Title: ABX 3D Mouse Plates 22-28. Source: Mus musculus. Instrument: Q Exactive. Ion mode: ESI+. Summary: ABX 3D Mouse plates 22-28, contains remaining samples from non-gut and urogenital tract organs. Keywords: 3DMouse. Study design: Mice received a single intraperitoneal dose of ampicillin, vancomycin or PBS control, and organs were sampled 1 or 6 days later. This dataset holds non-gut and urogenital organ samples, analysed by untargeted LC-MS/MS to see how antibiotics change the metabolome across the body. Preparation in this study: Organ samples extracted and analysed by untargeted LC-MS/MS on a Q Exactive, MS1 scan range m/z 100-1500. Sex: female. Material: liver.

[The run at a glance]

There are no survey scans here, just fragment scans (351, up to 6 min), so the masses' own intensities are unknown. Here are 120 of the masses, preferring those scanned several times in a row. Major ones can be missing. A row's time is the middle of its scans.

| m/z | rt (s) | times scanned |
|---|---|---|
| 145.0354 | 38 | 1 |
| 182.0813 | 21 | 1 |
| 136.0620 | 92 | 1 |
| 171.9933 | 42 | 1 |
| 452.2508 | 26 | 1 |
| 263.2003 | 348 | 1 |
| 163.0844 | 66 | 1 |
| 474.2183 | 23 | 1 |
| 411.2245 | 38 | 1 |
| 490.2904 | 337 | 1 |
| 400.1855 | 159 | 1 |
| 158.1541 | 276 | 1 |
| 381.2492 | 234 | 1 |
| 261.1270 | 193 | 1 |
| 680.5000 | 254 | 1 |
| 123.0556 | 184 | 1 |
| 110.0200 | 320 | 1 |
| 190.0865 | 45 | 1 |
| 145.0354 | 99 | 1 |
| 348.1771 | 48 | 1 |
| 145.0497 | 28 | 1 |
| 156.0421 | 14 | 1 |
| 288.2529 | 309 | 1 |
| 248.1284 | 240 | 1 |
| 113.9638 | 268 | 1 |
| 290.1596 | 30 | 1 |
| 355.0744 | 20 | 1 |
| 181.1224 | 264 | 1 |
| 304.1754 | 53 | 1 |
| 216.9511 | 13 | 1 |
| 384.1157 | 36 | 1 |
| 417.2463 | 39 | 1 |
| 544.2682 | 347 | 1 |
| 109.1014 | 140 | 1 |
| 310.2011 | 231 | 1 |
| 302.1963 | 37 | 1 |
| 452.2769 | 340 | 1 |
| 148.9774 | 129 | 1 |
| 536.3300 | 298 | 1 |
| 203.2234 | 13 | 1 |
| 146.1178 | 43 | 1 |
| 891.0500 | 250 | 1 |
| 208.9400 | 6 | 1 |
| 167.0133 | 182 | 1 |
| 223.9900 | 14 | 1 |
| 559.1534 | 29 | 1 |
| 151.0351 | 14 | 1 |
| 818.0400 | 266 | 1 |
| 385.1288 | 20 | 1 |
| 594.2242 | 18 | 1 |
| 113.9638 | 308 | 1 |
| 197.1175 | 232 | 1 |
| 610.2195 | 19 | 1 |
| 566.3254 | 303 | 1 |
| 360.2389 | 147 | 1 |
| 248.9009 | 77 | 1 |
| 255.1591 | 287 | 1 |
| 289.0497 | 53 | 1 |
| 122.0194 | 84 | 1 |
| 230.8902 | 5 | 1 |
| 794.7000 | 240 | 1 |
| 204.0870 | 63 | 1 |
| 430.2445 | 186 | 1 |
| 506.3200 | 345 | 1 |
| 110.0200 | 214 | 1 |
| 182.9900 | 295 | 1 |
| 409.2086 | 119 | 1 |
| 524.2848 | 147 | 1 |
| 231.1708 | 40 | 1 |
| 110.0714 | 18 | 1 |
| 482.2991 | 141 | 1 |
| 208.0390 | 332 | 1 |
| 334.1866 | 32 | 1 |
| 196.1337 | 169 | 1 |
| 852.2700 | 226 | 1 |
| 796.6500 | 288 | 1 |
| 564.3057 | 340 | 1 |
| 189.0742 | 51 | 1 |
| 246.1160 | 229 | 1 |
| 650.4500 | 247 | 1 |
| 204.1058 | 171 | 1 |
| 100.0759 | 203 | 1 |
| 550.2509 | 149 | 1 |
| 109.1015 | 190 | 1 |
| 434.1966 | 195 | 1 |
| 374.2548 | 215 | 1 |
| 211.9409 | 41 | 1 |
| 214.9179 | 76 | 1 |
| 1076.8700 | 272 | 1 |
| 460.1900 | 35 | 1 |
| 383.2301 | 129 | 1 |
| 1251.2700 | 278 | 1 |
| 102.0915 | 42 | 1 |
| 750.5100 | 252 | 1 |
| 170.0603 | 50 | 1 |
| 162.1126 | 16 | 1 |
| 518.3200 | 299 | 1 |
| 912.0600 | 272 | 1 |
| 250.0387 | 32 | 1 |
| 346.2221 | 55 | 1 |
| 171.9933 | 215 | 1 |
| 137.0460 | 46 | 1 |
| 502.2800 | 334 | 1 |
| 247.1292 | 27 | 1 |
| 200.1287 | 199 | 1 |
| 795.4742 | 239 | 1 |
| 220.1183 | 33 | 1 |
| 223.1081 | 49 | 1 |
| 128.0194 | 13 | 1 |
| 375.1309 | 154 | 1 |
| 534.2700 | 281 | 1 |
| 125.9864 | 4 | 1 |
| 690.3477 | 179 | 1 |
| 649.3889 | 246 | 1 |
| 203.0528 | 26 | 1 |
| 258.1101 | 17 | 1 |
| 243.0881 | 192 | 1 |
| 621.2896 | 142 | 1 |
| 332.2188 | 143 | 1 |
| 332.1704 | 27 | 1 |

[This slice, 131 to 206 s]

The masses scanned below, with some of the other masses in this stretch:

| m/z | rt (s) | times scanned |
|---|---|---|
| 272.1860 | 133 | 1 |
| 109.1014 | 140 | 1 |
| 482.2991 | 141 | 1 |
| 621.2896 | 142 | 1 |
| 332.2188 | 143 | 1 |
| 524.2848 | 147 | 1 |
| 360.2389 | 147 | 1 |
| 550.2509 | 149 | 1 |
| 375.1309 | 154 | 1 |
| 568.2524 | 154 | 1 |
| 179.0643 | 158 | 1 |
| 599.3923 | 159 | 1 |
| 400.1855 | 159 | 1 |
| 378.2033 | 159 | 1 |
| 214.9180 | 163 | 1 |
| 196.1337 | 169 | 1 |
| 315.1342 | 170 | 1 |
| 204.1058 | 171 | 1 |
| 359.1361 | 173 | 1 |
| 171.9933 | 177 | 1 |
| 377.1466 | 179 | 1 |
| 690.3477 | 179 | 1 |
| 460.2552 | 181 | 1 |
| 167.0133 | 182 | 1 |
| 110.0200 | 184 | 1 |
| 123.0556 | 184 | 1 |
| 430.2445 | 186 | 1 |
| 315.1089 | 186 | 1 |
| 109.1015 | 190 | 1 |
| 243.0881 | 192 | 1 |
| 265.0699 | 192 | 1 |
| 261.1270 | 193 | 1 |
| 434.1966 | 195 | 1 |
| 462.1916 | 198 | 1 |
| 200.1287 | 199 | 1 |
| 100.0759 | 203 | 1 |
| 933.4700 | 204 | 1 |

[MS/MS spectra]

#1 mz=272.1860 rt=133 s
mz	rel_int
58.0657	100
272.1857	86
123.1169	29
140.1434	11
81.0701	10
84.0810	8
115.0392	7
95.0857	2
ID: Ion formula C14H26NO4+; adduct and structure open. Class: Fatty Acyls.
Peaks:
  272.1857: C14H26NO4+ precursor
  140.1434: C9H18N+
  123.1169: C9H15+
  115.0392: C5H7O3+
  84.0810: C5H10N+
  81.0701: C6H9+
  58.0657: C3H8N+

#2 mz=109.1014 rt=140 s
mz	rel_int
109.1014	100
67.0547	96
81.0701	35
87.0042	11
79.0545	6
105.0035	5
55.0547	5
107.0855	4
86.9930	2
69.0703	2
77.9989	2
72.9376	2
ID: Ion formula C8H13+; adduct and structure open.
Peaks:
  109.1014: C8H13+ precursor
  81.0701: C6H9+
  79.0545: C6H7+
  67.0547: C5H7+
  55.0547: C4H7+

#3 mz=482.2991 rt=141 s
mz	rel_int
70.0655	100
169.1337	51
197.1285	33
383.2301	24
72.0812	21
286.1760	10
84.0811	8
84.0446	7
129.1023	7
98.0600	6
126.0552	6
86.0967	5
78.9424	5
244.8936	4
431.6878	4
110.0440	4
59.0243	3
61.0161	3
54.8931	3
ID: Ion C23H40N5O6+, likely [M+H]+ of C23H39N5O6; structure open. Class: Polypeptides.
Peaks:
  383.2301: C18H31N4O5+
  286.1760: C13H24N3O4+
  197.1285: C10H17N2O2+
  169.1337: C9H17N2O+
  129.1023: C6H13N2O+
  126.0552: C6H8NO2+
  98.0600: C5H8NO+
  86.0967: C5H12N+
  84.0811: C5H10N+
  84.0446: C4H6NO+
  72.0812: C4H10N+
  70.0655: C4H8N+
Chance of each structure for C23H39N5O6 [M+H]+:
  CC(NC(=O)C(NC(=O)C1CCCN1C(=O)C1CCCN1C(=O)C(N)C(C)C)C(C)C)C(=O)O (in silico) (0.23)
  none of these (0.77)

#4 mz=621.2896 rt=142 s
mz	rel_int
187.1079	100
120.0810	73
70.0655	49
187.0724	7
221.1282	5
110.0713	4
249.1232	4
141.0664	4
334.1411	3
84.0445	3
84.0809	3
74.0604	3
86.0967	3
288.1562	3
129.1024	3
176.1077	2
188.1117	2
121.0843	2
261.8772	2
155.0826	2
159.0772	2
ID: Ion formula C28H41N6O10+; adduct and structure open.
Peaks:
  221.1282: C12H17N2O2+
  187.1079: C8H15N2O3+
  120.0810: C8H10N+
  70.0655: C4H8N+

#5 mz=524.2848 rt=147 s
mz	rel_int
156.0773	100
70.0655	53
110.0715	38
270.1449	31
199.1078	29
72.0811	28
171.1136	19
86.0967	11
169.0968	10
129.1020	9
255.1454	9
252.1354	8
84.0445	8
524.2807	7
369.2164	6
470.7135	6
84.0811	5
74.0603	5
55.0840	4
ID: Ion C23H38N7O7+, likely [M+H]+ of C23H37N7O7; structure open. Class: Polypeptides.
Peaks:
  524.2807: C23H38N7O7+ precursor
  270.1449: C12H20N3O4+
  255.1454: C11H19N4O3+
  252.1354: C12H18N3O3+
  199.1078: C9H15N2O3+
  171.1136: C8H15N2O2+
  169.0968: C8H13N2O2+
  156.0773: C6H10N3O2+
  129.1020: C6H13N2O+
  110.0715: C5H8N3+
  86.0967: C5H12N+
  84.0811: C5H10N+
  84.0445: C4H6NO+
  74.0603: C3H8NO+
  72.0811: C4H10N+
  70.0655: C4H8N+
Chance of each structure for C23H37N7O7 [M+H]+:
  CC(NC(=O)C1CCCN1C(=O)C(N)C(C)O)C(=O)NC(C(=O)NC(Cc1cnc[nH]1)C(=O)O)C(C)C (in silico) (0.18)
  none of these (0.82)

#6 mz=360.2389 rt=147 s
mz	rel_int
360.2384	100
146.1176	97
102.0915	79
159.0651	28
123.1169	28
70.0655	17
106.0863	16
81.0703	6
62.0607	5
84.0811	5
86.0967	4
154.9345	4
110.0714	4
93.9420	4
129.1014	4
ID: Ion C18H34NO6+, likely [M+H]+ of C18H33NO6; structure open.
Peaks:
  360.2384: C18H34NO6+ precursor
  159.0651: C7H11O4+
  146.1176: C7H16NO2+
  123.1169: C9H15+
  106.0863: C4H12NO2+
  102.0915: C5H12NO+
  86.0967: C5H12N+
  84.0811: C5H10N+
  81.0703: C6H9+
  70.0655: C4H8N+
  62.0607: C2H8NO+
Chance of each structure for C18H33NO6 [M+H]+:
  COC(=O)CCC(=O)OC1CC(C)(C)N(OCC(C)(C)O)C(C)(C)C1 (0.04)
  CC(C)(O)CON1C(C)(C)CC(OC(=O)CCCC(=O)O)CC1(C)C (0.03)
  CC1(C)CC(O)CC(C)(C)N1CCOCCOC(=O)CCCC(=O)O (in silico) (0.03)
  none of these (0.90)

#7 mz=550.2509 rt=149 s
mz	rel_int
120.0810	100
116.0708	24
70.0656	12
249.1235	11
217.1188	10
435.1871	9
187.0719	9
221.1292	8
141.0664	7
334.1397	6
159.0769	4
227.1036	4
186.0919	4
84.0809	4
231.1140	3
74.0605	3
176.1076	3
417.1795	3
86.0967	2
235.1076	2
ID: Ion C25H36N5O9+, likely [M+H]+ of C25H35N5O9; structure open.
Peaks:
  435.1871: C20H27N4O7+
  334.1397: C16H20N3O5+
  249.1235: C13H17N2O3+
  221.1292: C12H17N2O2+
  217.1188: C9H17N2O4+
  187.0719: C7H11N2O4+
  159.0769: C6H11N2O3+
  141.0664: C6H9N2O2+
  120.0810: C8H10N+
  116.0708: C5H10NO2+
  70.0656: C4H8N+

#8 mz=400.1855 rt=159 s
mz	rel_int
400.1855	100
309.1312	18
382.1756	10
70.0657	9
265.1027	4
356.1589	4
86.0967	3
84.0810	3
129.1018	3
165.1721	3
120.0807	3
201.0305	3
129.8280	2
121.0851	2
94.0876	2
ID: Ion C19H27N3NaO5+, likely [M+Na]+ of C19H27N3O5; structure open. Another ion of the same compound would help confirm this.
Peaks:
  400.1855: C19H27N3NaO5+ precursor
  382.1756: C19H25N3NaO4+
  356.1589: C17H23N3NaO4+
  309.1312: C14H19N3O5+•
  265.1027: C10H16N3NaO4+•
  129.1018: C6H13N2O+
  120.0807: C8H10N+
  86.0967: C5H12N+
  84.0810: C5H10N+
  70.0657: C4H8N+

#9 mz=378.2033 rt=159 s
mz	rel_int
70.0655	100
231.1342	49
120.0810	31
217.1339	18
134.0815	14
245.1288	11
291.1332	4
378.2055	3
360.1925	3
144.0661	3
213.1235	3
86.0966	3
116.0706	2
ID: Appears at about the same time as scan 8, and the two masses fit one molecule, C19H27N3O5, as [M+Na]+ there and [M+H]+ here. That would make the ion C19H28N3O5+.
Peaks:
  378.2055: C19H28N3O5+ precursor
  245.1288: C14H17N2O2+
  231.1342: C10H19N2O4+
  217.1339: C13H17N2O+
  134.0815: C5H12NO3+
  120.0810: C8H10N+
  70.0655: C4H8N+

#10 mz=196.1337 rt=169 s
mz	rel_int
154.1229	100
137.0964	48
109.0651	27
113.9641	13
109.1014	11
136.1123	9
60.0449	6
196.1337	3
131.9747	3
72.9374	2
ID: Ion formula C11H18NO2+; adduct and structure open.
Peaks:
  196.1337: C11H18NO2+ precursor
  154.1229: C9H16NO+
  137.0964: C9H13O+
  136.1123: C9H14N+
  109.1014: C8H13+
  109.0651: C7H9O+
  60.0449: C2H6NO+

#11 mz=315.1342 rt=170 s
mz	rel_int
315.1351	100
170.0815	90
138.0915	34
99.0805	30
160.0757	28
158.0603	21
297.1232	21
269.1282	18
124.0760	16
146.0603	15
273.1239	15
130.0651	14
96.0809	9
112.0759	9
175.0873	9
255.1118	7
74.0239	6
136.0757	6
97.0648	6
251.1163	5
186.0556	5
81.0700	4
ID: Ion C17H19N2O4+, likely [M+H]+ of C17H18N2O4; structure open.
Peaks:
  315.1351: C17H19N2O4+ precursor
  297.1232: C17H17N2O3+
  273.1239: C15H17N2O3+
  269.1282: C16H17N2O2+
  186.0556: C11H8NO2+
  175.0873: C10H11N2O+
  170.0815: C8H12NO3+
  160.0757: C10H10NO+
  158.0603: C10H8NO+
  146.0603: C9H8NO+
  138.0915: C8H12NO+
  136.0757: C8H10NO+
  130.0651: C9H8N+
  124.0760: C7H10NO+
  112.0759: C6H10NO+
  99.0805: C6H11O+
  97.0648: C6H9O+
  96.0809: C6H10N+
  81.0700: C6H9+
  74.0239: C2H4NO2+

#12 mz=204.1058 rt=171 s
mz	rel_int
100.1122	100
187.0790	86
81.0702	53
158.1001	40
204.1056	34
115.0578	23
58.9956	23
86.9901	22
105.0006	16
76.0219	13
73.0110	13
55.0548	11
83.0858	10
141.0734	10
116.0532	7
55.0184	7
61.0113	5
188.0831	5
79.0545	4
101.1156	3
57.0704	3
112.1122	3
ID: Ion formula C9H18NO2S+; adduct and structure open. Class: Carboxylic acids and derivatives.
Peaks:
  204.1056: C9H18NO2S+ precursor
  187.0790: C9H15O2S+
  158.1001: C8H16NS+
  141.0734: C8H13S+
  116.0532: C5H10NS+
  115.0578: C6H11S+
  105.0006: C3H5O2S+
  100.1122: C6H14N+
  86.9901: C3H3OS+
  83.0858: C6H11+
  81.0702: C6H9+
  79.0545: C6H7+
  76.0219: C2H6NS+
  73.0110: C3H5S+
  61.0113: C2H5S+
  58.9956: C2H3S+
  55.0548: C4H7+
  55.0184: C3H3O+

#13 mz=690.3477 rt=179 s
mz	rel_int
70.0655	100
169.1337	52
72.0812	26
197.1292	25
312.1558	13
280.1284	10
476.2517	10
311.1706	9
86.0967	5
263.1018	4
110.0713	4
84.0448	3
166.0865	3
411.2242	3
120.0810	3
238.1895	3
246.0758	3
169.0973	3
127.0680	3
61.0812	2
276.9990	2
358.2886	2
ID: Ion C32H48N7O10+, likely [M+H]+ of C32H47N7O10; structure open. Class: Carboxylic acids and derivatives.
Peaks:
  476.2517: C23H34N5O6+
  312.1558: C14H22N3O5+
  197.1292: C10H17N2O2+
  169.1337: C9H17N2O+
  86.0967: C5H12N+
  72.0812: C4H10N+
  70.0655: C4H8N+
Chance of each structure for C32H47N7O10 [M+H]+:
  CC(C)C(N)C(=O)NC(CC(=O)O)C(=O)N1CCCC1C(=O)NC(C(=O)NC(CC(N)=O)C(=O)NC(Cc1ccccc1)C(=O)O)C(C)C (in silico) (0.21)
  none of these (0.79)

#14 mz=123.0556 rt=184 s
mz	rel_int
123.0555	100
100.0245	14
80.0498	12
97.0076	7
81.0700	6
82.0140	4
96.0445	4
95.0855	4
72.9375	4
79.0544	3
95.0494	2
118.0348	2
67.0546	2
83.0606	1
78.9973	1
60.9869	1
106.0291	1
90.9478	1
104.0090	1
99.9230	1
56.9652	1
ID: Tentative composition C6H7N2O+. The call may need more than this one scan.

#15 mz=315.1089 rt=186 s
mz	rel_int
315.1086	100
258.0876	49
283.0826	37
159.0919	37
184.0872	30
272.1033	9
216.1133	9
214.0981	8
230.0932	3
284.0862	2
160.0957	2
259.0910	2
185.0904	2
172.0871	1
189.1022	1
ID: Ion C15H15N4O4+, likely [M+H]+ of C15H14N4O4; structure open. Class: Pteridines and derivatives.
Peaks:
  315.1086: C15H15N4O4+ precursor
  283.0826: C14H11N4O3+
  272.1033: C14H14N3O3+
  258.0876: C13H12N3O3+
  230.0932: C12H12N3O2+
  216.1133: C12H14N3O+
  214.0981: C12H12N3O+
  184.0872: C11H10N3+
  159.0919: C10H11N2+

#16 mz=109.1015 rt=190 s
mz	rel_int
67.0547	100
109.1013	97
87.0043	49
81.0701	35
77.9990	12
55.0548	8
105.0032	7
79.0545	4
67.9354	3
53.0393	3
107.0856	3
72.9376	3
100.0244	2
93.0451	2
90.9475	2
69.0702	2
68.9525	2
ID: Ion formula C8H13+; adduct and structure open.
Peaks:
  109.1013: C8H13+ precursor
  81.0701: C6H9+
  79.0545: C6H7+
  67.0547: C5H7+
  55.0548: C4H7+

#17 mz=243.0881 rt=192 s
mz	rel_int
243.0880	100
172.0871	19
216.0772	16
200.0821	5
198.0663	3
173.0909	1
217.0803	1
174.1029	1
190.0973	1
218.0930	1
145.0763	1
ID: [M+H]+ of lumichrome (C12H10N4O2); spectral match. Cc1cc2nc3nc(O)nc(O)c3nc2cc1C.
Peaks:
  243.0880: C12H11N4O2+ precursor
  216.0772: C11H10N3O2+
  200.0821: C11H10N3O+
  198.0663: C11H8N3O+
  172.0871: C10H10N3+
  145.0763: C9H9N2+

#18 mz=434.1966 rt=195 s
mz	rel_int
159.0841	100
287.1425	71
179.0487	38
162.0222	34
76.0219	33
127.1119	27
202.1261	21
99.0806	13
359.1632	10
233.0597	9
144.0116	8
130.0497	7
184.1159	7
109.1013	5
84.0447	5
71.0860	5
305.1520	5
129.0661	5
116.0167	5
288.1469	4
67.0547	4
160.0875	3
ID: Ion C18H32N3O7S+, likely [M+H]+ of C18H31N3O7S; structure open.
Peaks:
  359.1632: C16H27N2O5S+
  287.1425: C13H23N2O3S+
  202.1261: C10H20NOS+
  184.1159: C10H18NS+
  162.0222: C5H8NO3S+
  159.0841: C8H15OS+
  144.0116: C5H6NO2S+
  130.0497: C5H8NO3+
  129.0661: C5H9N2O2+
  127.1119: C8H15O+
  116.0167: C4H6NOS+
  109.1013: C8H13+
  99.0806: C6H11O+
  84.0447: C4H6NO+
  76.0219: C2H6NS+
  71.0860: C5H11+
Chance of each structure for C18H31N3O7S [M+H]+:
  CCCCCC(=O)CCSCC(NC(=O)CCC(N)C(=O)O)C(=O)NCC(=O)O (in silico) (0.21)
  none of these (0.79)

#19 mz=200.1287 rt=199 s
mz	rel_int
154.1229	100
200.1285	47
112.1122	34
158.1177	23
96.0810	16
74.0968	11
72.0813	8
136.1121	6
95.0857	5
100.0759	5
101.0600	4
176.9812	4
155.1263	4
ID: Ion C10H18NO3+, likely [M+H]+ of C10H17NO3; structure open. Class: Carboxylic acids and derivatives.
Peaks:
  200.1285: C10H18NO3+ precursor
  158.1177: C8H16NO2+
  154.1229: C9H16NO+
  136.1121: C9H14N+
  112.1122: C7H14N+
  101.0600: C5H9O2+
  100.0759: C5H10NO+
  96.0810: C6H10N+
  95.0857: C7H11+
  74.0968: C4H12N+
  72.0813: C4H10N+
Chance of each structure for C10H17NO3 [M+H]+:
  CC(=O)CC(C)=NC(C(=O)O)C(C)C (in silico) (0.15)
  none of these (0.85)

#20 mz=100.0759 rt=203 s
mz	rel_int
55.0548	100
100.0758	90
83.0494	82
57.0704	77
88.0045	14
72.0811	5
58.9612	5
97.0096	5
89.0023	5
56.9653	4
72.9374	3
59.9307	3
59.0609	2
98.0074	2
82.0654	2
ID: Ion formula C5H10NO+; adduct and structure open.
Peaks:
  100.0758: C5H10NO+ precursor
  83.0494: C5H7O+
  72.0811: C4H10N+
  57.0704: C4H9+
  55.0548: C4H7+

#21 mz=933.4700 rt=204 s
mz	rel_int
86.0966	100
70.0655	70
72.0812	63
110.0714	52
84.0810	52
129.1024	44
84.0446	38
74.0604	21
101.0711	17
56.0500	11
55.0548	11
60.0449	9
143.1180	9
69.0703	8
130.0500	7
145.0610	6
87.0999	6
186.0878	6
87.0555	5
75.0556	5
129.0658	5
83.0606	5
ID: Small ions: 145.0610 C5H9N2O3+, 143.1180 C7H15N2O+, 130.0500 C5H8NO3+, 129.1024 C6H13N2O+, 129.0658 C5H9N2O2+, 110.0714 C5H8N3+, 101.0711 C4H9N2O+, 87.0555 C3H7N2O+, 86.0966 C5H12N+, 84.0810 C5H10N+, 84.0446 C4H6NO+, 75.0556 C2H7N2O+, 74.0604 C3H8NO+, 72.0812 C4H10N+, 70.0655 C4H8N+, 69.0703 C5H9+, 60.0449 C2H6NO+, 56.0500 C3H6N+, 55.0548 C4H7+.

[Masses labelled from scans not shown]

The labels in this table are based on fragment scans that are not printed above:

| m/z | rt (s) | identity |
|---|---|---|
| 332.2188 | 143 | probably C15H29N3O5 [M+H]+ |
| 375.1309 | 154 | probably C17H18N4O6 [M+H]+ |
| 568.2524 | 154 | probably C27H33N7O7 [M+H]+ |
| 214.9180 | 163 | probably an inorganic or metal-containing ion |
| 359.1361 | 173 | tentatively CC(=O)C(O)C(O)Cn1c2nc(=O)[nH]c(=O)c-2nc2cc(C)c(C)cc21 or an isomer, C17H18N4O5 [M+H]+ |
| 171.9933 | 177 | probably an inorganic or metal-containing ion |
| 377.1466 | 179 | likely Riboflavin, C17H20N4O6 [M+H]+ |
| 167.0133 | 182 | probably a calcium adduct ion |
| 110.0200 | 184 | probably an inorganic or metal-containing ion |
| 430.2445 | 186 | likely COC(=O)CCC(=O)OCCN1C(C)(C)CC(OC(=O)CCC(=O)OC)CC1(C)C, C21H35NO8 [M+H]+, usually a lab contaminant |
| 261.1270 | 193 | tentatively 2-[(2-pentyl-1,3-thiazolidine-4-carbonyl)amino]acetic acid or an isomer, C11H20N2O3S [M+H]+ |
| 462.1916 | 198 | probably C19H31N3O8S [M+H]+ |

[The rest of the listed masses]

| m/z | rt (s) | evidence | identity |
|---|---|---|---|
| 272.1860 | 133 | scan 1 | C14H26NO4+ |
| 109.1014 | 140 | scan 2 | C8H13+ |
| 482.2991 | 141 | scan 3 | probably C23H39N5O6 [M+H]+ |
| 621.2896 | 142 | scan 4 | C28H41N6O10+ |
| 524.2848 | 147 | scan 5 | probably C23H37N7O7 [M+H]+ |
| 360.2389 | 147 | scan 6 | probably C18H33NO6 [M+H]+ |
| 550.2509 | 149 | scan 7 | probably C25H35N5O9 [M+H]+ |
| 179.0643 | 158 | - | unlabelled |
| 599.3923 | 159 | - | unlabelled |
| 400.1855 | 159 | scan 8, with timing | probably [M+Na]+ of the molecule that gives 378.2033 (C19H27N3O5) |
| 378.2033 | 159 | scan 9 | probably C19H27N3O5 [M+H]+ |
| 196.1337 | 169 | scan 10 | C11H18NO2+ |
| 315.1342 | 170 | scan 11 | probably C17H18N2O4 [M+H]+ |
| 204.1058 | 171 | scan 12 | C9H18NO2S+ |
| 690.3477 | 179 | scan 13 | probably C32H47N7O10 [M+H]+ |
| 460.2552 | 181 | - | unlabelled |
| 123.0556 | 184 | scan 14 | tentatively C6H7N2O+ |
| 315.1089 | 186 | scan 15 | probably C15H14N4O4 [M+H]+ |
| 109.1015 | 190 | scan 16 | C8H13+ |
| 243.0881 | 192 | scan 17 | putatively lumichrome, C12H10N4O2 [M+H]+ |
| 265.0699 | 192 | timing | probably [M+Na]+ of the molecule that gives 243.0881 (putatively lumichrome) |
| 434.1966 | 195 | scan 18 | probably C18H31N3O7S [M+H]+ |
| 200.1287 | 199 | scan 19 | probably C10H17NO3 [M+H]+ |
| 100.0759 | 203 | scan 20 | C5H10NO+ |
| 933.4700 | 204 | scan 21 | unlabelled |

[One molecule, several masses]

- At 159 s, 2 masses probably come from one molecule, C19H27N3O5: 378.2033 [M+H]+ and 400.1855 [M+Na]+.
- At 192 s, 2 masses probably come from one molecule, putatively lumichrome (C12H10N4O2): 243.0881 [M+H]+ and 265.0699 [M+Na]+.